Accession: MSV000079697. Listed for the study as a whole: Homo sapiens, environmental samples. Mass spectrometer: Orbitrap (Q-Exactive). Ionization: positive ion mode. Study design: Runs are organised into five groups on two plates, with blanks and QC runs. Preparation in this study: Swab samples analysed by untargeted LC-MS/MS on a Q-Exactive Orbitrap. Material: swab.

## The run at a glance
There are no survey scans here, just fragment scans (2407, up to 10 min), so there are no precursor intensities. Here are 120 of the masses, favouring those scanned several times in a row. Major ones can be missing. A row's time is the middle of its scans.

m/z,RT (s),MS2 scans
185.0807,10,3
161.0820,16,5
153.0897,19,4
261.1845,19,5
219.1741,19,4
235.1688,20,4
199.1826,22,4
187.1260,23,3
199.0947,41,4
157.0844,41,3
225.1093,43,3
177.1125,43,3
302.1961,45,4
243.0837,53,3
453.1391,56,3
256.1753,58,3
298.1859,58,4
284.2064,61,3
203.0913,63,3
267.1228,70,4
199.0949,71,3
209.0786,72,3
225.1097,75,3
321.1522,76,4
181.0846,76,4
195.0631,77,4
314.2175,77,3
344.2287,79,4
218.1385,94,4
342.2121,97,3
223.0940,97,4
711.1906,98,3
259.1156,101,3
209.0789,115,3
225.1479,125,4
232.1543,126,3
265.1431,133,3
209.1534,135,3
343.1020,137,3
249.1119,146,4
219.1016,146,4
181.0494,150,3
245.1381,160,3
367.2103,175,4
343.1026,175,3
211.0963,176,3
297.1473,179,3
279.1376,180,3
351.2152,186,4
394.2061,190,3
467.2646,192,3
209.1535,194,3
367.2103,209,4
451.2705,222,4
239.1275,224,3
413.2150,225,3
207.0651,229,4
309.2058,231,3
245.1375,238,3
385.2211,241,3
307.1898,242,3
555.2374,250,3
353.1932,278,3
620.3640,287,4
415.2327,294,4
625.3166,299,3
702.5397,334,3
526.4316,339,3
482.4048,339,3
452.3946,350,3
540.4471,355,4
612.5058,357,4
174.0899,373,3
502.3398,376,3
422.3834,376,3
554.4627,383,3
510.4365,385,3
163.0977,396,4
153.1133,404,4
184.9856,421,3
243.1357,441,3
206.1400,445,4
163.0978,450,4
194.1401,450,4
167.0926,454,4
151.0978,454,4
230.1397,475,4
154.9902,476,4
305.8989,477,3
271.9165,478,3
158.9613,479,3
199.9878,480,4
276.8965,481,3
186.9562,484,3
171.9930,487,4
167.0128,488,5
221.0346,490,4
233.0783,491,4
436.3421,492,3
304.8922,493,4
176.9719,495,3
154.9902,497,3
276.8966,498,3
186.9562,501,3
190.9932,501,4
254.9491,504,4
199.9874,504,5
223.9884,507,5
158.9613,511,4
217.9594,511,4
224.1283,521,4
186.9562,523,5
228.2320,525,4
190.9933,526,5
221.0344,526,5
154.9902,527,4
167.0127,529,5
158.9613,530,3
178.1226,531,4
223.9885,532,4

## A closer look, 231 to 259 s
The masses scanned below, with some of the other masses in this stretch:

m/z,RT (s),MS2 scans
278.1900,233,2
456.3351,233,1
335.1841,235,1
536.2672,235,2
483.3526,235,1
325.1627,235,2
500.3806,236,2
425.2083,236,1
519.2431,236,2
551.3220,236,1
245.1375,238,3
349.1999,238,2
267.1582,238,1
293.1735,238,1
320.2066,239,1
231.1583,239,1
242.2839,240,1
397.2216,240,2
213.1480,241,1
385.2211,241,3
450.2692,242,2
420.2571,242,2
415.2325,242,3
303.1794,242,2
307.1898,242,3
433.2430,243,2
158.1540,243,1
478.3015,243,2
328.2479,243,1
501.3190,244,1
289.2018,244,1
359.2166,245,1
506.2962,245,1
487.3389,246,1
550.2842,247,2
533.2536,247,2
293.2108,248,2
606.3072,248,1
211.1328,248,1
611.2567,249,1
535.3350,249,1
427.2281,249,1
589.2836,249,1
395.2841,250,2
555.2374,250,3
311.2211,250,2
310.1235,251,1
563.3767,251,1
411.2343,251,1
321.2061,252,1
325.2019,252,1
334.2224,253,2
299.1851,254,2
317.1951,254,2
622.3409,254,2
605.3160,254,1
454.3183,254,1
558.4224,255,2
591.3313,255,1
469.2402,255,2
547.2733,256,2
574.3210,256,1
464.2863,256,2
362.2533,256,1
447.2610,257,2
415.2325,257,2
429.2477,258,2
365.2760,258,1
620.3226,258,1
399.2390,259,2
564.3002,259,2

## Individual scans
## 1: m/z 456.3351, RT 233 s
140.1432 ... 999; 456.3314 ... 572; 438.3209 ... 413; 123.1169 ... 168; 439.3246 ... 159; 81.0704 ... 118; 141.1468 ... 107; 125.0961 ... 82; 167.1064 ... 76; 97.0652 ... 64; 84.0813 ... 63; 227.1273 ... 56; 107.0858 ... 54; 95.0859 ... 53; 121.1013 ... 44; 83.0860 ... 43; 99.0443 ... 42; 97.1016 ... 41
Fragments with one fitting formula: 140.1432 C9H18N+, 123.1169 C9H15+, 107.0858 C8H11+, 97.0652 C6H9O+, 95.0859 C7H11+, 84.0813 C5H10N+, 81.0704 C6H9+.

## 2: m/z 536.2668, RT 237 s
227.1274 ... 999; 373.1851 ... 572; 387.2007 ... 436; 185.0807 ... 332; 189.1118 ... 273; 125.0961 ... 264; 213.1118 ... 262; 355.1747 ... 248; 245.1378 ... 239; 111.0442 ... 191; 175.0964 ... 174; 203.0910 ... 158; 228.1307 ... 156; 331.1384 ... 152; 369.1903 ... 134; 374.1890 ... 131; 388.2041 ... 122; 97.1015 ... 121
Fragments with one fitting formula: 111.0442 C6H7O2+, 97.1015 C7H13+.

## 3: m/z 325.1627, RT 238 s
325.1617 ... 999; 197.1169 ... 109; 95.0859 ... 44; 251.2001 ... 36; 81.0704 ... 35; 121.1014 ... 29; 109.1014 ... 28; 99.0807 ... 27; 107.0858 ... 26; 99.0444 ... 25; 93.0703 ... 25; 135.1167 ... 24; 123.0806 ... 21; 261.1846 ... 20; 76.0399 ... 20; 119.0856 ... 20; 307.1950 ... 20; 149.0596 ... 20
The ion is C15H26NaO6+. Another ion of the same compound would help confirm this.
Fragment ions:
- m/z 81.0704 C6H9+
- m/z 93.0703 C7H9+
- m/z 95.0859 C7H11+
- m/z 99.0444 C5H7O2+
- m/z 99.0807 C6H11O+
- m/z 107.0858 C8H11+
- m/z 109.1014 C8H13+
- m/z 119.0856 C9H11+
- m/z 121.1014 C9H13+
- m/z 135.1167 C10H15+
- m/z 149.0596 C9H9O2+
- m/z 197.1169 C11H17O3+
- m/z 325.1617 C15H26NaO6+ (precursor)

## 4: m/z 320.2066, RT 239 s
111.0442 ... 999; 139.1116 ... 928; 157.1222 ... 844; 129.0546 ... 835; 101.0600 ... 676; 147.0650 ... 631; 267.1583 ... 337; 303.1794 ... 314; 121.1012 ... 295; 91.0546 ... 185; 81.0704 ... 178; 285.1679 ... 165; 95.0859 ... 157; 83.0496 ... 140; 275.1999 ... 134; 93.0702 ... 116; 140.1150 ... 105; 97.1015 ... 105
The ion is C15H30NO6+.
Fragment ions:
- m/z 81.0704 C6H9+
- m/z 83.0496 C5H7O+
- m/z 91.0546 C7H7+
- m/z 93.0702 C7H9+
- m/z 95.0859 C7H11+
- m/z 97.1015 C7H13+
- m/z 101.0600 C5H9O2+
- m/z 111.0442 C6H7O2+
- m/z 121.1012 C9H13+
- m/z 129.0546 C6H9O3+
- m/z 139.1116 C9H15O+
- m/z 147.0650 C6H11O4+
- m/z 157.1222 C9H17O2+
- m/z 267.1583 C15H23O4+ (2 H2O + NH3 lost)
- m/z 303.1794 C15H27O6+ (NH3 lost)

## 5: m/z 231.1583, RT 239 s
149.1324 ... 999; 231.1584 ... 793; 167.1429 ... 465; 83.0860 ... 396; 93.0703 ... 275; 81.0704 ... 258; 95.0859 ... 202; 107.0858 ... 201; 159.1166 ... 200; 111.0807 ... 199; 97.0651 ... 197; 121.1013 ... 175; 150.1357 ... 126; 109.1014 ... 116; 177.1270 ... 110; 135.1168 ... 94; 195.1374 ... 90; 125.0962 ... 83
Level 2: Dodecanedioic acid | C12H22O4 | [M+H]+ | O=C(O)CCCCCCCCCCC(=O)O In shorthand, FA 12:1;O2. Chain, branch and double-bond positions are not determined. Class: Fatty Acyls.
Fragment ions:
- m/z 81.0704 C6H9+
- m/z 83.0860 C6H11+
- m/z 93.0703 C7H9+
- m/z 95.0859 C7H11+
- m/z 97.0651 C6H9O+
- m/z 107.0858 C8H11+
- m/z 109.1014 C8H13+
- m/z 111.0807 C7H11O+
- m/z 121.1013 C9H13+
- m/z 135.1168 C10H15+
- m/z 149.1324 C11H17+
- m/z 159.1166 C12H15+
- m/z 167.1429 C11H19O+ (CH2O2 + H2O lost)
- m/z 177.1270 C12H17O+ (3 H2O lost)
- m/z 195.1374 C12H19O2+ (2 H2O lost)
- m/z 231.1584 C12H23O4+ (precursor)

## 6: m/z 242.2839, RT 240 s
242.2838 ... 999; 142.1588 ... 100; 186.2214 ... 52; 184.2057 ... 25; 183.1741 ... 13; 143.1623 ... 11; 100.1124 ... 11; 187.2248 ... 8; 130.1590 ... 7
C16H36N, seen as [M]+; assigned to Tetrabutylammonium, CCCC[N+](CCCC)(CCCC)CCCC. Likely class: Organonitrogen compounds.
Fragment ions:
- m/z 100.1124 C6H14N+
- m/z 130.1590 C8H20N+
- m/z 142.1588 C9H20N+
- m/z 184.2057 C12H26N+ (C4H10 lost)
- m/z 186.2214 C12H28N+ (C4H8 lost)
- m/z 242.2838 C16H36N+ (precursor)
Ranked candidates for C16H36N [M]+:
- Tetrabutylammonium, CCCC[N+](CCCC)(CCCC)CCCC (0.96)
- not listed (0.04)

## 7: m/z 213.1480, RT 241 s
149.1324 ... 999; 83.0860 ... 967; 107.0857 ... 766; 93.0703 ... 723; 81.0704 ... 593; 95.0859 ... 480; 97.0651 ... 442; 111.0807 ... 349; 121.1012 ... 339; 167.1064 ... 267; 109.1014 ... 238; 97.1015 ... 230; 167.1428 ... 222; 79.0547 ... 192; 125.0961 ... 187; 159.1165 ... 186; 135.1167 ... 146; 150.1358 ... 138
Appears at about the same time as scan 5, and together they fit one molecule, C12H22O4, as [M+H]+ there and [M+H-H2O]+ here. That would make the ion C12H21O3+.
Fragment ions:
- m/z 79.0547 C6H7+
- m/z 81.0704 C6H9+
- m/z 83.0860 C6H11+
- m/z 93.0703 C7H9+
- m/z 95.0859 C7H11+
- m/z 97.0651 C6H9O+
- m/z 97.1015 C7H13+
- m/z 107.0857 C8H11+
- m/z 109.1014 C8H13+
- m/z 111.0807 C7H11O+
- m/z 121.1012 C9H13+ (C3H8O3 lost)
- m/z 135.1167 C10H15+ (C2H6O3 lost)
- m/z 149.1324 C11H17+ (CH2O2 + H2O lost)
- m/z 159.1165 C12H15+ (3 H2O lost)
- m/z 167.1064 C10H15O2+ (C2H6O lost)
- m/z 167.1428 C11H19O+ (CH2O2 lost)

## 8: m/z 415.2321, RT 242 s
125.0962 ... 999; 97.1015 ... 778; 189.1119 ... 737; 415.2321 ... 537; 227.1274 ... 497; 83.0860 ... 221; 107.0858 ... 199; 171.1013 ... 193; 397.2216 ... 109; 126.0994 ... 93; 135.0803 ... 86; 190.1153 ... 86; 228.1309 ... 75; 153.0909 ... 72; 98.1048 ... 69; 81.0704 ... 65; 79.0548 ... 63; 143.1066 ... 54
The ion is C21H35O8+.
Fragment ions:
- m/z 79.0548 C6H7+
- m/z 81.0704 C6H9+
- m/z 83.0860 C6H11+
- m/z 97.1015 C7H13+
- m/z 107.0858 C8H11+
- m/z 135.0803 C9H11O+
- m/z 143.1066 C8H15O2+
- m/z 153.0909 C9H13O2+
- m/z 171.1013 C9H15O3+
- m/z 189.1119 C9H17O4+
- m/z 227.1274 C12H19O4+
- m/z 397.2216 C21H33O7+ (H2O lost)
- m/z 415.2321 C21H35O8+ (precursor)

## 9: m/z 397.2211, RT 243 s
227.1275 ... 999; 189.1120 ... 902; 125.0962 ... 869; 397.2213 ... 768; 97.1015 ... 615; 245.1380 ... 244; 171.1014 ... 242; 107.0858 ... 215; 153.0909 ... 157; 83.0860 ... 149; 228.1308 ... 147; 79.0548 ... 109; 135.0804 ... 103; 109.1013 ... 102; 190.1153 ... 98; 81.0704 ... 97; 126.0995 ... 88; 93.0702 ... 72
Tentative composition C21H33O7+. Another ion of the same compound would help confirm this.
Fragment ions:
- m/z 79.0548 C6H7+
- m/z 81.0704 C6H9+
- m/z 83.0860 C6H11+
- m/z 93.0702 C7H9+
- m/z 97.1015 C7H13+
- m/z 107.0858 C8H11+
- m/z 109.1013 C8H13+
- m/z 135.0804 C9H11O+
- m/z 153.0909 C9H13O2+
- m/z 171.1014 C9H15O3+
- m/z 189.1120 C9H17O4+
- m/z 227.1275 C12H19O4+
- m/z 245.1380 C12H21O5+
- m/z 397.2213 C21H33O7+ (precursor)

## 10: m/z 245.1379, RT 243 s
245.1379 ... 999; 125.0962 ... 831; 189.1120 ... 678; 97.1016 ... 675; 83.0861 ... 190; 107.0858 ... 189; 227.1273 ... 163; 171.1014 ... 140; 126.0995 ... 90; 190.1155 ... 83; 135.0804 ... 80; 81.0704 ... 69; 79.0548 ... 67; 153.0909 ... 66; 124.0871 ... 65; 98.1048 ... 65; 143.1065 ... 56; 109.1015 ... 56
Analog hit: Diethyl 2-methyl-3-oxosuccinate | CCOC(=O)C(=O)C(C)C(=O)OCC | [M+H]+ | delta +42.0470 | +C3H6. That gives C12H20O5 ([M+H]+). The link is tentative.
Fragment ions:
- m/z 79.0548 C6H7+
- m/z 81.0704 C6H9+
- m/z 83.0861 C6H11+
- m/z 97.1016 C7H13+
- m/z 107.0858 C8H11+
- m/z 109.1015 C8H13+
- m/z 135.0804 C9H11O+
- m/z 153.0909 C9H13O2+ (C3H8O3 lost)
- m/z 171.1014 C9H15O3+ (C3H6O2 lost)
- m/z 189.1120 C9H17O4+ (C3H4O lost)
- m/z 245.1379 C12H21O5+ (precursor)

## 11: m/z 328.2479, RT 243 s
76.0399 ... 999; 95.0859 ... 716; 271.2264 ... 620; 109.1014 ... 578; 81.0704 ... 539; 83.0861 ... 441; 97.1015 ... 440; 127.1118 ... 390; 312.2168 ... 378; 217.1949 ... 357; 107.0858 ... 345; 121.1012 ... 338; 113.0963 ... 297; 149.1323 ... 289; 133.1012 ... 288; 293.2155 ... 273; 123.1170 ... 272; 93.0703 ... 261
The ion is C18H34NO4+. Likely class: Carboxylic acids and derivatives.
Fragment ions:
- m/z 76.0399 C2H6NO2+
- m/z 81.0704 C6H9+
- m/z 83.0861 C6H11+
- m/z 93.0703 C7H9+
- m/z 95.0859 C7H11+
- m/z 97.1015 C7H13+
- m/z 107.0858 C8H11+
- m/z 109.1014 C8H13+
- m/z 113.0963 C7H13O+
- m/z 121.1012 C9H13+
- m/z 123.1170 C9H15+
- m/z 127.1118 C8H15O+
- m/z 133.1012 C10H13+
- m/z 149.1323 C11H17+
- m/z 217.1949 C16H25+
- m/z 271.2264 C16H31O3+ (C2H3NO lost)
- m/z 312.2168 C17H30NO4+ (CH4 lost)

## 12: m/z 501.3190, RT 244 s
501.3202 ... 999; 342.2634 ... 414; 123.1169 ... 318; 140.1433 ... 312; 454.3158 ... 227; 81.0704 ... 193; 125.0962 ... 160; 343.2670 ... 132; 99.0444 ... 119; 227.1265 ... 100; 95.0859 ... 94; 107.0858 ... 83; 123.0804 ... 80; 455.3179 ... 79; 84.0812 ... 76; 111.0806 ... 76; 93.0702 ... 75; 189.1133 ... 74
Fragments with one fitting formula: 140.1433 C9H18N+, 123.1169 C9H15+, 111.0806 C7H11O+, 107.0858 C8H11+, 99.0444 C5H7O2+, 95.0859 C7H11+, 93.0702 C7H9+, 84.0812 C5H10N+, 81.0704 C6H9+. Possible markers: 84.0812 (lysine or pipecolate immonium).

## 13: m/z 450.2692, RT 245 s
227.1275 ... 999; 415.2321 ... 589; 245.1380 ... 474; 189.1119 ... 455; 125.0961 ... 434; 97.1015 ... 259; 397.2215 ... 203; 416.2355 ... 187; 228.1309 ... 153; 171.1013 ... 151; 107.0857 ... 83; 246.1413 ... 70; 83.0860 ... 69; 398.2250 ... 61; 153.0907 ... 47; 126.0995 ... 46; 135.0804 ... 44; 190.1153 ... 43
Tentative composition C21H40NO9+.
Fragment ions:
- m/z 83.0860 C6H11+
- m/z 97.1015 C7H13+
- m/z 107.0857 C8H11+
- m/z 135.0804 C9H11O+
- m/z 153.0907 C9H13O2+
- m/z 171.1013 C9H15O3+
- m/z 189.1119 C9H17O4+
- m/z 227.1275 C12H19O4+
- m/z 245.1380 C12H21O5+
- m/z 397.2215 C21H33O7+ (2 H2O + NH3 lost)
- m/z 415.2321 C21H35O8+ (H2O + NH3 lost)

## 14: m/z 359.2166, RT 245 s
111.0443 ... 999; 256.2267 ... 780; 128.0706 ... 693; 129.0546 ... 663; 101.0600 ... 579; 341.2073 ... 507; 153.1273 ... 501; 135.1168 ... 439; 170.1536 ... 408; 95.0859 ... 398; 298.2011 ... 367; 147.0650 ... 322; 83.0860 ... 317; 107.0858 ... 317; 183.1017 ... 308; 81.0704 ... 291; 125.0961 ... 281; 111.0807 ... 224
Losses from the precursor: H2O to 341.2073. Candidate ion formulas, none certain: C17H31N2O6+ 0.87. The first would be C17H30N2O6 as [M+H]+. Assuming C17H31N2O6+: fragments: 341.2073 C17H29N2O5+, 298.2011 C16H28NO4+, 256.2267 C15H30NO2+, 183.1017 C10H15O3+, 170.1536 C10H20NO+, 153.1273 C10H17O+, 147.0650 C6H11O4+, 135.1168 C10H15+, 129.0546 C6H9O3+, 128.0706 C6H10NO2+, 111.0807 C7H11O+, 111.0443 C6H7O2+, 107.0858 C8H11+, 101.0600 C5H9O2+, 95.0859 C7H11+, 83.0860 C6H11+, 81.0704 C6H9+.

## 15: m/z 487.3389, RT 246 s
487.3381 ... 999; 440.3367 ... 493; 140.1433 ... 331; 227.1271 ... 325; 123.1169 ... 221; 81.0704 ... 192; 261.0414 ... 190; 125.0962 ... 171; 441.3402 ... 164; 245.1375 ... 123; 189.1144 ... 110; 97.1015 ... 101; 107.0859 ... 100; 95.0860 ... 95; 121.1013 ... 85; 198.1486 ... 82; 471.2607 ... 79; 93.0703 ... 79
Fragments with one fitting formula: 140.1433 C9H18N+, 123.1169 C9H15+, 121.1013 C9H13+, 107.0859 C8H11+, 97.1015 C7H13+, 95.0860 C7H11+, 93.0703 C7H9+, 81.0704 C6H9+.

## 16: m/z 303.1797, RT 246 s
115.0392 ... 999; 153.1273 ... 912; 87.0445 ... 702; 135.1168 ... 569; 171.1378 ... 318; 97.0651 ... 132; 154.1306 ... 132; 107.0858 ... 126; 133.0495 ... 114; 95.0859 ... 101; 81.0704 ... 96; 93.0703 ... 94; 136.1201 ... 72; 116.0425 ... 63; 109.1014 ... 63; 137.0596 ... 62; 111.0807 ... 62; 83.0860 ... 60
Likely formula C15H26O6 ([M+H]+, ion C15H27O6+).
Fragment ions:
- m/z 81.0704 C6H9+
- m/z 83.0860 C6H11+
- m/z 87.0445 C4H7O2+
- m/z 93.0703 C7H9+
- m/z 95.0859 C7H11+
- m/z 97.0651 C6H9O+
- m/z 107.0858 C8H11+
- m/z 109.1014 C8H13+
- m/z 111.0807 C7H11O+
- m/z 115.0392 C5H7O3+
- m/z 133.0495 C5H9O4+
- m/z 135.1168 C10H15+
- m/z 137.0596 C8H9O2+
- m/z 153.1273 C10H17O+
- m/z 171.1378 C10H19O2+

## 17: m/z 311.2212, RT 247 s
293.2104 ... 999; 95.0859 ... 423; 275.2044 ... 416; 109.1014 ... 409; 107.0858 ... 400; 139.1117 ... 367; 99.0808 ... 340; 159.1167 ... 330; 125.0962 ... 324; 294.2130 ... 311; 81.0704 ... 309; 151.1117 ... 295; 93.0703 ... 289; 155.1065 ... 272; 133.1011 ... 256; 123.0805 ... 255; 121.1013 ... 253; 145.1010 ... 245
The ion is C18H31O4+.
Fragment ions:
- m/z 81.0704 C6H9+
- m/z 93.0703 C7H9+
- m/z 95.0859 C7H11+
- m/z 99.0808 C6H11O+
- m/z 107.0858 C8H11+
- m/z 109.1014 C8H13+
- m/z 121.1013 C9H13+
- m/z 133.1011 C10H13+
- m/z 139.1117 C9H15O+
- m/z 145.1010 C11H13+
- m/z 151.1117 C10H15O+
- m/z 155.1065 C9H15O2+
- m/z 159.1167 C12H15+
- m/z 293.2104 C18H29O3+ (H2O lost)

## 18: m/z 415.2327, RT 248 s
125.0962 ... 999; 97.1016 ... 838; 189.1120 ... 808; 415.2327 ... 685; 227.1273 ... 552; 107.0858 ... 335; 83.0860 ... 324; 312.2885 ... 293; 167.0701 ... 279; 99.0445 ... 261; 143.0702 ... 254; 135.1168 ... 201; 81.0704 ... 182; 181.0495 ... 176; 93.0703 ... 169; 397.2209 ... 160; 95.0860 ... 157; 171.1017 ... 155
The ion is C21H35O8+.
Fragment ions:
- m/z 81.0704 C6H9+
- m/z 83.0860 C6H11+
- m/z 93.0703 C7H9+
- m/z 95.0860 C7H11+
- m/z 97.1016 C7H13+
- m/z 99.0445 C5H7O2+
- m/z 107.0858 C8H11+
- m/z 135.1168 C10H15+
- m/z 143.0702 C7H11O3+
- m/z 167.0701 C9H11O3+
- m/z 171.1017 C9H15O3+
- m/z 181.0495 C9H9O4+
- m/z 189.1120 C9H17O4+
- m/z 227.1273 C12H19O4+
- m/z 397.2209 C21H33O7+ (H2O lost)
- m/z 415.2327 C21H35O8+ (precursor)

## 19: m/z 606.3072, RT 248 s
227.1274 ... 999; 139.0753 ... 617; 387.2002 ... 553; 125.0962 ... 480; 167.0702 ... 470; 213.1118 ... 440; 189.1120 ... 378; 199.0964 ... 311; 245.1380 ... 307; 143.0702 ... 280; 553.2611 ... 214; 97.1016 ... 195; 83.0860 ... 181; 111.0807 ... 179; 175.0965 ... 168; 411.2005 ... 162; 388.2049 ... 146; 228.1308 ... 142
Fragments with one fitting formula: 143.0702 C7H11O3+, 111.0807 C7H11O+, 97.1016 C7H13+, 83.0860 C6H11+. Candidate ion formulas, none certain: C35H44NO8+ 0.15.

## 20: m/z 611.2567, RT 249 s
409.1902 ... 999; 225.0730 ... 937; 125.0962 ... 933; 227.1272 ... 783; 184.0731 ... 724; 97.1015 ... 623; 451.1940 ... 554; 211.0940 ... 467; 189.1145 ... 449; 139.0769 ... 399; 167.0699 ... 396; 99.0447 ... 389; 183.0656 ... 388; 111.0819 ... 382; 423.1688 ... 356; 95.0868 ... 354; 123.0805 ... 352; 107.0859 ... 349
Fragments with one fitting formula: 107.0859 C8H11+, 99.0447 C5H7O2+, 97.1015 C7H13+.

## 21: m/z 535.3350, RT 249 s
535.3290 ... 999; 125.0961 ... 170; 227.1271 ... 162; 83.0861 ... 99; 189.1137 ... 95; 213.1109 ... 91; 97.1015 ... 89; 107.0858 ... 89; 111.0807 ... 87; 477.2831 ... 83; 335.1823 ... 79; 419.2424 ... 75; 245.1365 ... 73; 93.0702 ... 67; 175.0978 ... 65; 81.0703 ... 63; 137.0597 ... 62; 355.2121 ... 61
Fragments with one fitting formula: 111.0807 C7H11O+, 107.0858 C8H11+, 97.1015 C7H13+, 93.0702 C7H9+, 83.0861 C6H11+, 81.0703 C6H9+.

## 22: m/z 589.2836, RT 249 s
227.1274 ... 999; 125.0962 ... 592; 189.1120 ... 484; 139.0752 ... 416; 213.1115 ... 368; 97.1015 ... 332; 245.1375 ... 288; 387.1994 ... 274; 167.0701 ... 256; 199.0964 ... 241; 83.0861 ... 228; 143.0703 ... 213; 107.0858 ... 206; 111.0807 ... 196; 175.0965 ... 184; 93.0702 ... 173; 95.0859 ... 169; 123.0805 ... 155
Tentative composition C28H45O13+. A better scan would help confirm this.
Fragment ions:
- m/z 83.0861 C6H11+
- m/z 93.0702 C7H9+
- m/z 95.0859 C7H11+
- m/z 97.1015 C7H13+
- m/z 107.0858 C8H11+
- m/z 111.0807 C7H11O+
- m/z 139.0752 C8H11O2+
- m/z 143.0703 C7H11O3+
- m/z 167.0701 C9H11O3+
- m/z 175.0965 C8H15O4+
- m/z 189.1120 C9H17O4+
- m/z 199.0964 C10H15O4+
- m/z 213.1115 C11H17O4+
- m/z 227.1274 C12H19O4+
- m/z 245.1375 C12H21O5+

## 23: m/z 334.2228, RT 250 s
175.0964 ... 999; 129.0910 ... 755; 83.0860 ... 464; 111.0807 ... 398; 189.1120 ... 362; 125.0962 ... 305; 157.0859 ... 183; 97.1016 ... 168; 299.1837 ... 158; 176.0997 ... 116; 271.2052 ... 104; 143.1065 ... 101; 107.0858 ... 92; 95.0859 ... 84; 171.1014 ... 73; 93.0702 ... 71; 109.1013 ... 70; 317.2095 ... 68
Likely formula C16H28O6 ([M+NH4]+, ion C16H32NO6+).
Fragment ions:
- m/z 83.0860 C6H11+
- m/z 93.0702 C7H9+
- m/z 95.0859 C7H11+
- m/z 97.1016 C7H13+
- m/z 107.0858 C8H11+
- m/z 109.1013 C8H13+
- m/z 111.0807 C7H11O+
- m/z 129.0910 C7H13O2+
- m/z 143.1065 C8H15O2+
- m/z 157.0859 C8H13O3+
- m/z 171.1014 C9H15O3+
- m/z 175.0964 C8H15O4+
- m/z 189.1120 C9H17O4+

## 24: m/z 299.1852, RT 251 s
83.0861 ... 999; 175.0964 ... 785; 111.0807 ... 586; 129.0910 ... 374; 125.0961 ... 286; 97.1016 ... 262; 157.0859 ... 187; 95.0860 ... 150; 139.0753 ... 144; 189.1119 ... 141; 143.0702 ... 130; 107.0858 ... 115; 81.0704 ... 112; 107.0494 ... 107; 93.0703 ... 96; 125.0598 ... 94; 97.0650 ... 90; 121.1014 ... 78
Comes out with scan 23, and together they fit one molecule, C16H28O6, as [M+NH4]+ there and [M+H-H2O]+ here. The ion is then C16H27O5+.
Fragment ions:
- m/z 81.0704 C6H9+
- m/z 83.0861 C6H11+
- m/z 93.0703 C7H9+
- m/z 95.0860 C7H11+
- m/z 97.0650 C6H9O+
- m/z 97.1016 C7H13+
- m/z 107.0494 C7H7O+
- m/z 107.0858 C8H11+
- m/z 111.0807 C7H11O+
- m/z 121.1014 C9H13+
- m/z 125.0598 C7H9O2+
- m/z 129.0910 C7H13O2+
- m/z 139.0753 C8H11O2+
- m/z 143.0702 C7H11O3+
- m/z 157.0859 C8H13O3+
- m/z 175.0964 C8H15O4+
- m/z 189.1119 C9H17O4+

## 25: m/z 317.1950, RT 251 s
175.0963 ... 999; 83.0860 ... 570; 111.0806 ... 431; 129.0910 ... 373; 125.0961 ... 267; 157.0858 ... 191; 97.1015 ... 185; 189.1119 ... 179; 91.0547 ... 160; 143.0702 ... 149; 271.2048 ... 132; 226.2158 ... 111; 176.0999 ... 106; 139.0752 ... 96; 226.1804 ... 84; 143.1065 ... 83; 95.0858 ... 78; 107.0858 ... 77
Comes out with scan 23, and the two masses fit one molecule, C16H28O6, as [M+NH4]+ there and [M+H]+ here. That would make the ion C16H29O6+.
Fragment ions:
- m/z 83.0860 C6H11+
- m/z 91.0547 C7H7+
- m/z 95.0858 C7H11+
- m/z 97.1015 C7H13+
- m/z 107.0858 C8H11+
- m/z 111.0806 C7H11O+
- m/z 129.0910 C7H13O2+
- m/z 139.0752 C8H11O2+
- m/z 143.0702 C7H11O3+
- m/z 143.1065 C8H15O2+
- m/z 157.0858 C8H13O3+
- m/z 175.0963 C8H15O4+
- m/z 189.1119 C9H17O4+

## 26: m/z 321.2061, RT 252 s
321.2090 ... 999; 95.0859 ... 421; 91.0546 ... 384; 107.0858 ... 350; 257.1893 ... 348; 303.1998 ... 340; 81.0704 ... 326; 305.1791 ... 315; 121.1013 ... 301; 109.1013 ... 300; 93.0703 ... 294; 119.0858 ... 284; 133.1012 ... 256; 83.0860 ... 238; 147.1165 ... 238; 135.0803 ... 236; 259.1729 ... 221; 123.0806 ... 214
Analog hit: FA 18:2;O3 | [M+H-2H2O]+ | delta +27.9949 | +CO. That gives C19H29O4+. The link is tentative.
Fragment ions:
- m/z 81.0704 C6H9+
- m/z 83.0860 C6H11+
- m/z 91.0546 C7H7+
- m/z 93.0703 C7H9+
- m/z 95.0859 C7H11+
- m/z 107.0858 C8H11+
- m/z 109.1013 C8H13+
- m/z 119.0858 C9H11+
- m/z 121.1013 C9H13+
- m/z 133.1012 C10H13+
- m/z 135.0803 C9H11O+
- m/z 147.1165 C11H15+
- m/z 257.1893 C18H25O+ (CH2O2 + H2O lost)
- m/z 321.2090 C19H29O4+ (precursor)

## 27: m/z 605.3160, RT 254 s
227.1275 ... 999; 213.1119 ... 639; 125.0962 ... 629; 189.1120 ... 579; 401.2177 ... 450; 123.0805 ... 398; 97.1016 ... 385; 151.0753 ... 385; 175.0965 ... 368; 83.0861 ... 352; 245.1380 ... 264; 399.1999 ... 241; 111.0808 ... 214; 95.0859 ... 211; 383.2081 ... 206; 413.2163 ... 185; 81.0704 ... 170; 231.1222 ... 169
Level 4: C29H48O13 | [M+H]+.
Fragment ions:
- m/z 81.0704 C6H9+
- m/z 83.0861 C6H11+
- m/z 95.0859 C7H11+
- m/z 97.1016 C7H13+
- m/z 111.0808 C7H11O+
- m/z 151.0753 C9H11O2+
- m/z 175.0965 C8H15O4+
- m/z 189.1120 C9H17O4+
- m/z 213.1119 C11H17O4+
- m/z 227.1275 C12H19O4+
- m/z 231.1222 C11H19O5+
- m/z 245.1380 C12H21O5+
- m/z 383.2081 C20H31O7+
- m/z 399.1999 C20H31O8+
- m/z 401.2177 C20H33O8+
- m/z 413.2163 C21H33O8+

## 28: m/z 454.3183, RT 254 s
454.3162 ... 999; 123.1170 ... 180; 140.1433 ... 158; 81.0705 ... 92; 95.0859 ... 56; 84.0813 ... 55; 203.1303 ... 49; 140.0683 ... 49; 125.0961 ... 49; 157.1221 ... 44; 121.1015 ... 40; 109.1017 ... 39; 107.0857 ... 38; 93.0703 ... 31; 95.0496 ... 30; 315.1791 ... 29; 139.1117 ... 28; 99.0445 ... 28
Tentative composition C25H44NO6+.
Fragment ions:
- m/z 81.0705 C6H9+
- m/z 84.0813 C5H10N+
- m/z 93.0703 C7H9+
- m/z 95.0496 C6H7O+
- m/z 95.0859 C7H11+
- m/z 99.0445 C5H7O2+
- m/z 107.0857 C8H11+
- m/z 109.1017 C8H13+
- m/z 121.1015 C9H13+
- m/z 123.1170 C9H15+
- m/z 139.1117 C9H15O+
- m/z 140.1433 C9H18N+
- m/z 157.1221 C9H17O2+
- m/z 203.1303 C13H17NO+•
- m/z 315.1791 C16H27O6+
- m/z 454.3162 C25H44NO6+ (precursor)

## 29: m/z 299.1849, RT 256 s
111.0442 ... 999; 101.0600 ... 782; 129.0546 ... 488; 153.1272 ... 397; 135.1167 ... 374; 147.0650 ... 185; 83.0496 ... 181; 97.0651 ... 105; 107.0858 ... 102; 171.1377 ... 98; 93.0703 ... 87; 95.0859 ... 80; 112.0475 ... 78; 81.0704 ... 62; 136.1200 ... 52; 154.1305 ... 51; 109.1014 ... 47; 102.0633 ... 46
Elutes with scan 23, and the two masses fit one molecule, C16H28O6, as [M+NH4]+ there and [M+H-H2O]+ here. So this ion is probably C16H27O5+.
Fragment ions:
- m/z 81.0704 C6H9+
- m/z 83.0496 C5H7O+
- m/z 93.0703 C7H9+
- m/z 95.0859 C7H11+
- m/z 97.0651 C6H9O+
- m/z 101.0600 C5H9O2+
- m/z 107.0858 C8H11+
- m/z 109.1014 C8H13+
- m/z 111.0442 C6H7O2+
- m/z 129.0546 C6H9O3+
- m/z 135.1167 C10H15+
- m/z 147.0650 C6H11O4+
- m/z 153.1272 C10H17O+
- m/z 171.1377 C10H19O2+

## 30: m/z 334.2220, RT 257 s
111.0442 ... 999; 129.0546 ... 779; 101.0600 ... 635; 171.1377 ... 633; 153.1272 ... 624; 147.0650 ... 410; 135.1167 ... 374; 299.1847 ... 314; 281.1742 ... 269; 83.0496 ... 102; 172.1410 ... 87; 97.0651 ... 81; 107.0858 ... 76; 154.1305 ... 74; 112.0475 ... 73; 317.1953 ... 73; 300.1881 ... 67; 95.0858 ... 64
Likely formula C16H28O6 ([M+NH4]+, ion C16H32NO6+).
Fragment ions:
- m/z 83.0496 C5H7O+
- m/z 95.0858 C7H11+
- m/z 97.0651 C6H9O+
- m/z 101.0600 C5H9O2+
- m/z 107.0858 C8H11+
- m/z 111.0442 C6H7O2+
- m/z 129.0546 C6H9O3+
- m/z 135.1167 C10H15+
- m/z 147.0650 C6H11O4+
- m/z 153.1272 C10H17O+
- m/z 171.1377 C10H19O2+
- m/z 281.1742 C16H25O4+ (2 H2O + NH3 lost)
- m/z 299.1847 C16H27O5+ (H2O + NH3 lost)
- m/z 317.1953 C16H29O6+ (NH3 lost)
Ranked candidates for C16H28O6 [M+NH4]+:
- O=C(O)CCCCCCCCCOC(=O)CCCCC(=O)O (in silico) (0.17)
- not listed (0.83)

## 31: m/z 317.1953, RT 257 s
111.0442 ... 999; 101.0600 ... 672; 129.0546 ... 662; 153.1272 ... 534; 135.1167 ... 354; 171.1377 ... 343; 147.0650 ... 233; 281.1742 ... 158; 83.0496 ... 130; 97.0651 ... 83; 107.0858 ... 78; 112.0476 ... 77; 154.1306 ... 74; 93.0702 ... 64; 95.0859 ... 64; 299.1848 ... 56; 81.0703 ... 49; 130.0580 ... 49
Appears at about the same time as scan 23, and together they fit one molecule, C16H28O6, as [M+NH4]+ there and [M+H]+ here. That would make the ion C16H29O6+.
Fragment ions:
- m/z 81.0703 C6H9+
- m/z 83.0496 C5H7O+
- m/z 93.0702 C7H9+
- m/z 95.0859 C7H11+
- m/z 97.0651 C6H9O+
- m/z 101.0600 C5H9O2+
- m/z 107.0858 C8H11+
- m/z 111.0442 C6H7O2+
- m/z 129.0546 C6H9O3+
- m/z 135.1167 C10H15+
- m/z 147.0650 C6H11O4+
- m/z 153.1272 C10H17O+
- m/z 171.1377 C10H19O2+
- m/z 281.1742 C16H25O4+ (2 H2O lost)
- m/z 299.1848 C16H27O5+ (H2O lost)

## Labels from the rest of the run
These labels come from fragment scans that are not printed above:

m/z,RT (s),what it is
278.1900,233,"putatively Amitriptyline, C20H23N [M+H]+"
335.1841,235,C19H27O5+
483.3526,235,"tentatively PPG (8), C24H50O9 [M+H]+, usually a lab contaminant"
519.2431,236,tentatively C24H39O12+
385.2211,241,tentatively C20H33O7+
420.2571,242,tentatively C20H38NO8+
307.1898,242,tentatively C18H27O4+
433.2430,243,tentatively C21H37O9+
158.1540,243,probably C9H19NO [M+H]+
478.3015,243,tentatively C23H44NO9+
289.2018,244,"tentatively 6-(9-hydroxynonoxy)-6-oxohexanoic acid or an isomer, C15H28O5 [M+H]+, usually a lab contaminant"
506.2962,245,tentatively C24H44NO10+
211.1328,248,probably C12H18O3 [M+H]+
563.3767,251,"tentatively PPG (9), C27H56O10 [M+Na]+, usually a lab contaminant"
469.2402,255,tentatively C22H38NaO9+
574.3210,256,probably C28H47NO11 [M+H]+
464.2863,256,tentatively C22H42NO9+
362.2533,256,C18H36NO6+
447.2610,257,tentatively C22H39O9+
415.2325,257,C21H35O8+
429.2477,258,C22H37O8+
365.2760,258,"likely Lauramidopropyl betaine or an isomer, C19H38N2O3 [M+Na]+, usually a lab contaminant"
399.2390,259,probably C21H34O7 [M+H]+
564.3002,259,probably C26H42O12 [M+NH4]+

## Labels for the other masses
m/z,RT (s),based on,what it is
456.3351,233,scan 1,unknown
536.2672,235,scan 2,unknown
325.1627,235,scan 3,probably C15H26NaO6+
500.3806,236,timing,"probably [M+NH4]+ of the molecule that gives 483.3526 (tentatively PPG (8)), usually a lab contaminant"
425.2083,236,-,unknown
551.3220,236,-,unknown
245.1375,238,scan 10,probably C12H20O5 [M+H]+
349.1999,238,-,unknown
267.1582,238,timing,probably [M+H-2H2O]+ of the molecule that gives 303.1794 (C15H26O6)
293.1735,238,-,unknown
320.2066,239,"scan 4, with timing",probably [M+NH4]+ of the molecule that gives 303.1794 (C15H26O6)
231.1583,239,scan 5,"putatively Dodecanedioic acid or an isomer, C12H22O4 [M+H]+"
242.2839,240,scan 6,"Tetrabutylammonium, C16H36N [M]+, usually a lab contaminant"
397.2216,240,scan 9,tentatively C21H33O7+
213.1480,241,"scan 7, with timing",probably [M+H-H2O]+ of the molecule that gives 231.1583 (putatively Dodecanedioic acid or an isomer)
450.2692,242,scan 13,tentatively C21H40NO9+
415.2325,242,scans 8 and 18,C21H35O8+
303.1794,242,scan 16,probably C15H26O6 [M+H]+
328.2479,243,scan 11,C18H34NO4+
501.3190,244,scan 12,unknown
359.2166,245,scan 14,unknown
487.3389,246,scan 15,unknown
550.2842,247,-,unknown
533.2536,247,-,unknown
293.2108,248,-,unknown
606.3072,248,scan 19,unknown
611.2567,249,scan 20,unknown
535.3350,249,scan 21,unknown
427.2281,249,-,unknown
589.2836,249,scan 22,tentatively C28H45O13+
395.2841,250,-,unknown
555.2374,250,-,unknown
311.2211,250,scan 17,C18H31O4+
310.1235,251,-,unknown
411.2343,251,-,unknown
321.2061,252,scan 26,C19H29O4+
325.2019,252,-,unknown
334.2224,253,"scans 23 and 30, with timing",probably [M+NH4]+ of the molecule that gives 317.1951 (C16H28O6)
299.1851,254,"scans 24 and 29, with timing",probably [M+H-H2O]+ of the molecule that gives 317.1951 (C16H28O6)
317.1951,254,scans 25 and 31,probably C16H28O6 [M+H]+
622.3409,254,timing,probably [M+NH4]+ of the molecule that gives 605.3160 (C29H48O13)
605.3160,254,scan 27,probably C29H48O13 [M+H]+
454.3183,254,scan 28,tentatively C25H44NO6+
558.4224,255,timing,"probably [M+NH4]+ of the molecule that gives 563.3767 (tentatively PPG (9)), usually a lab contaminant"
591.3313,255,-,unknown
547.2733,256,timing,probably [M+H]+ of the molecule that gives 564.3002 (C26H42O12)
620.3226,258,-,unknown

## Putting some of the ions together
- At 235 s, 2 masses probably come from one molecule, tentatively PPG (8) (C24H50O9), usually a lab contaminant: 483.3526 [M+H]+ and 500.3806 [M+NH4]+.
- At 239 s, 2 masses probably come from one molecule, putatively Dodecanedioic acid or an isomer (C12H22O4): 231.1583 [M+H]+ and 213.1480 [M+H-H2O]+.
- At 242 s, 3 masses probably come from one molecule, C15H26O6: 303.1794 [M+H]+, 320.2066 [M+NH4]+ and 267.1582 [M+H-2H2O]+.
- At 251 s, 2 masses probably come from one molecule, tentatively PPG (9) (C27H56O10), usually a lab contaminant: 563.3767 [M+Na]+ and 558.4224 [M+NH4]+.
- At 254 s, 3 masses probably come from one molecule, C16H28O6: 317.1951 [M+H]+, 334.2224 [M+NH4]+ and 299.1851 [M+H-H2O]+.
- At 254 s, 2 masses probably come from one molecule, C29H48O13: 605.3160 [M+H]+ and 622.3409 [M+NH4]+.
- At 259 s, 2 masses probably come from one molecule, C26H42O12: 564.3002 [M+NH4]+ and 547.2733 [M+H]+.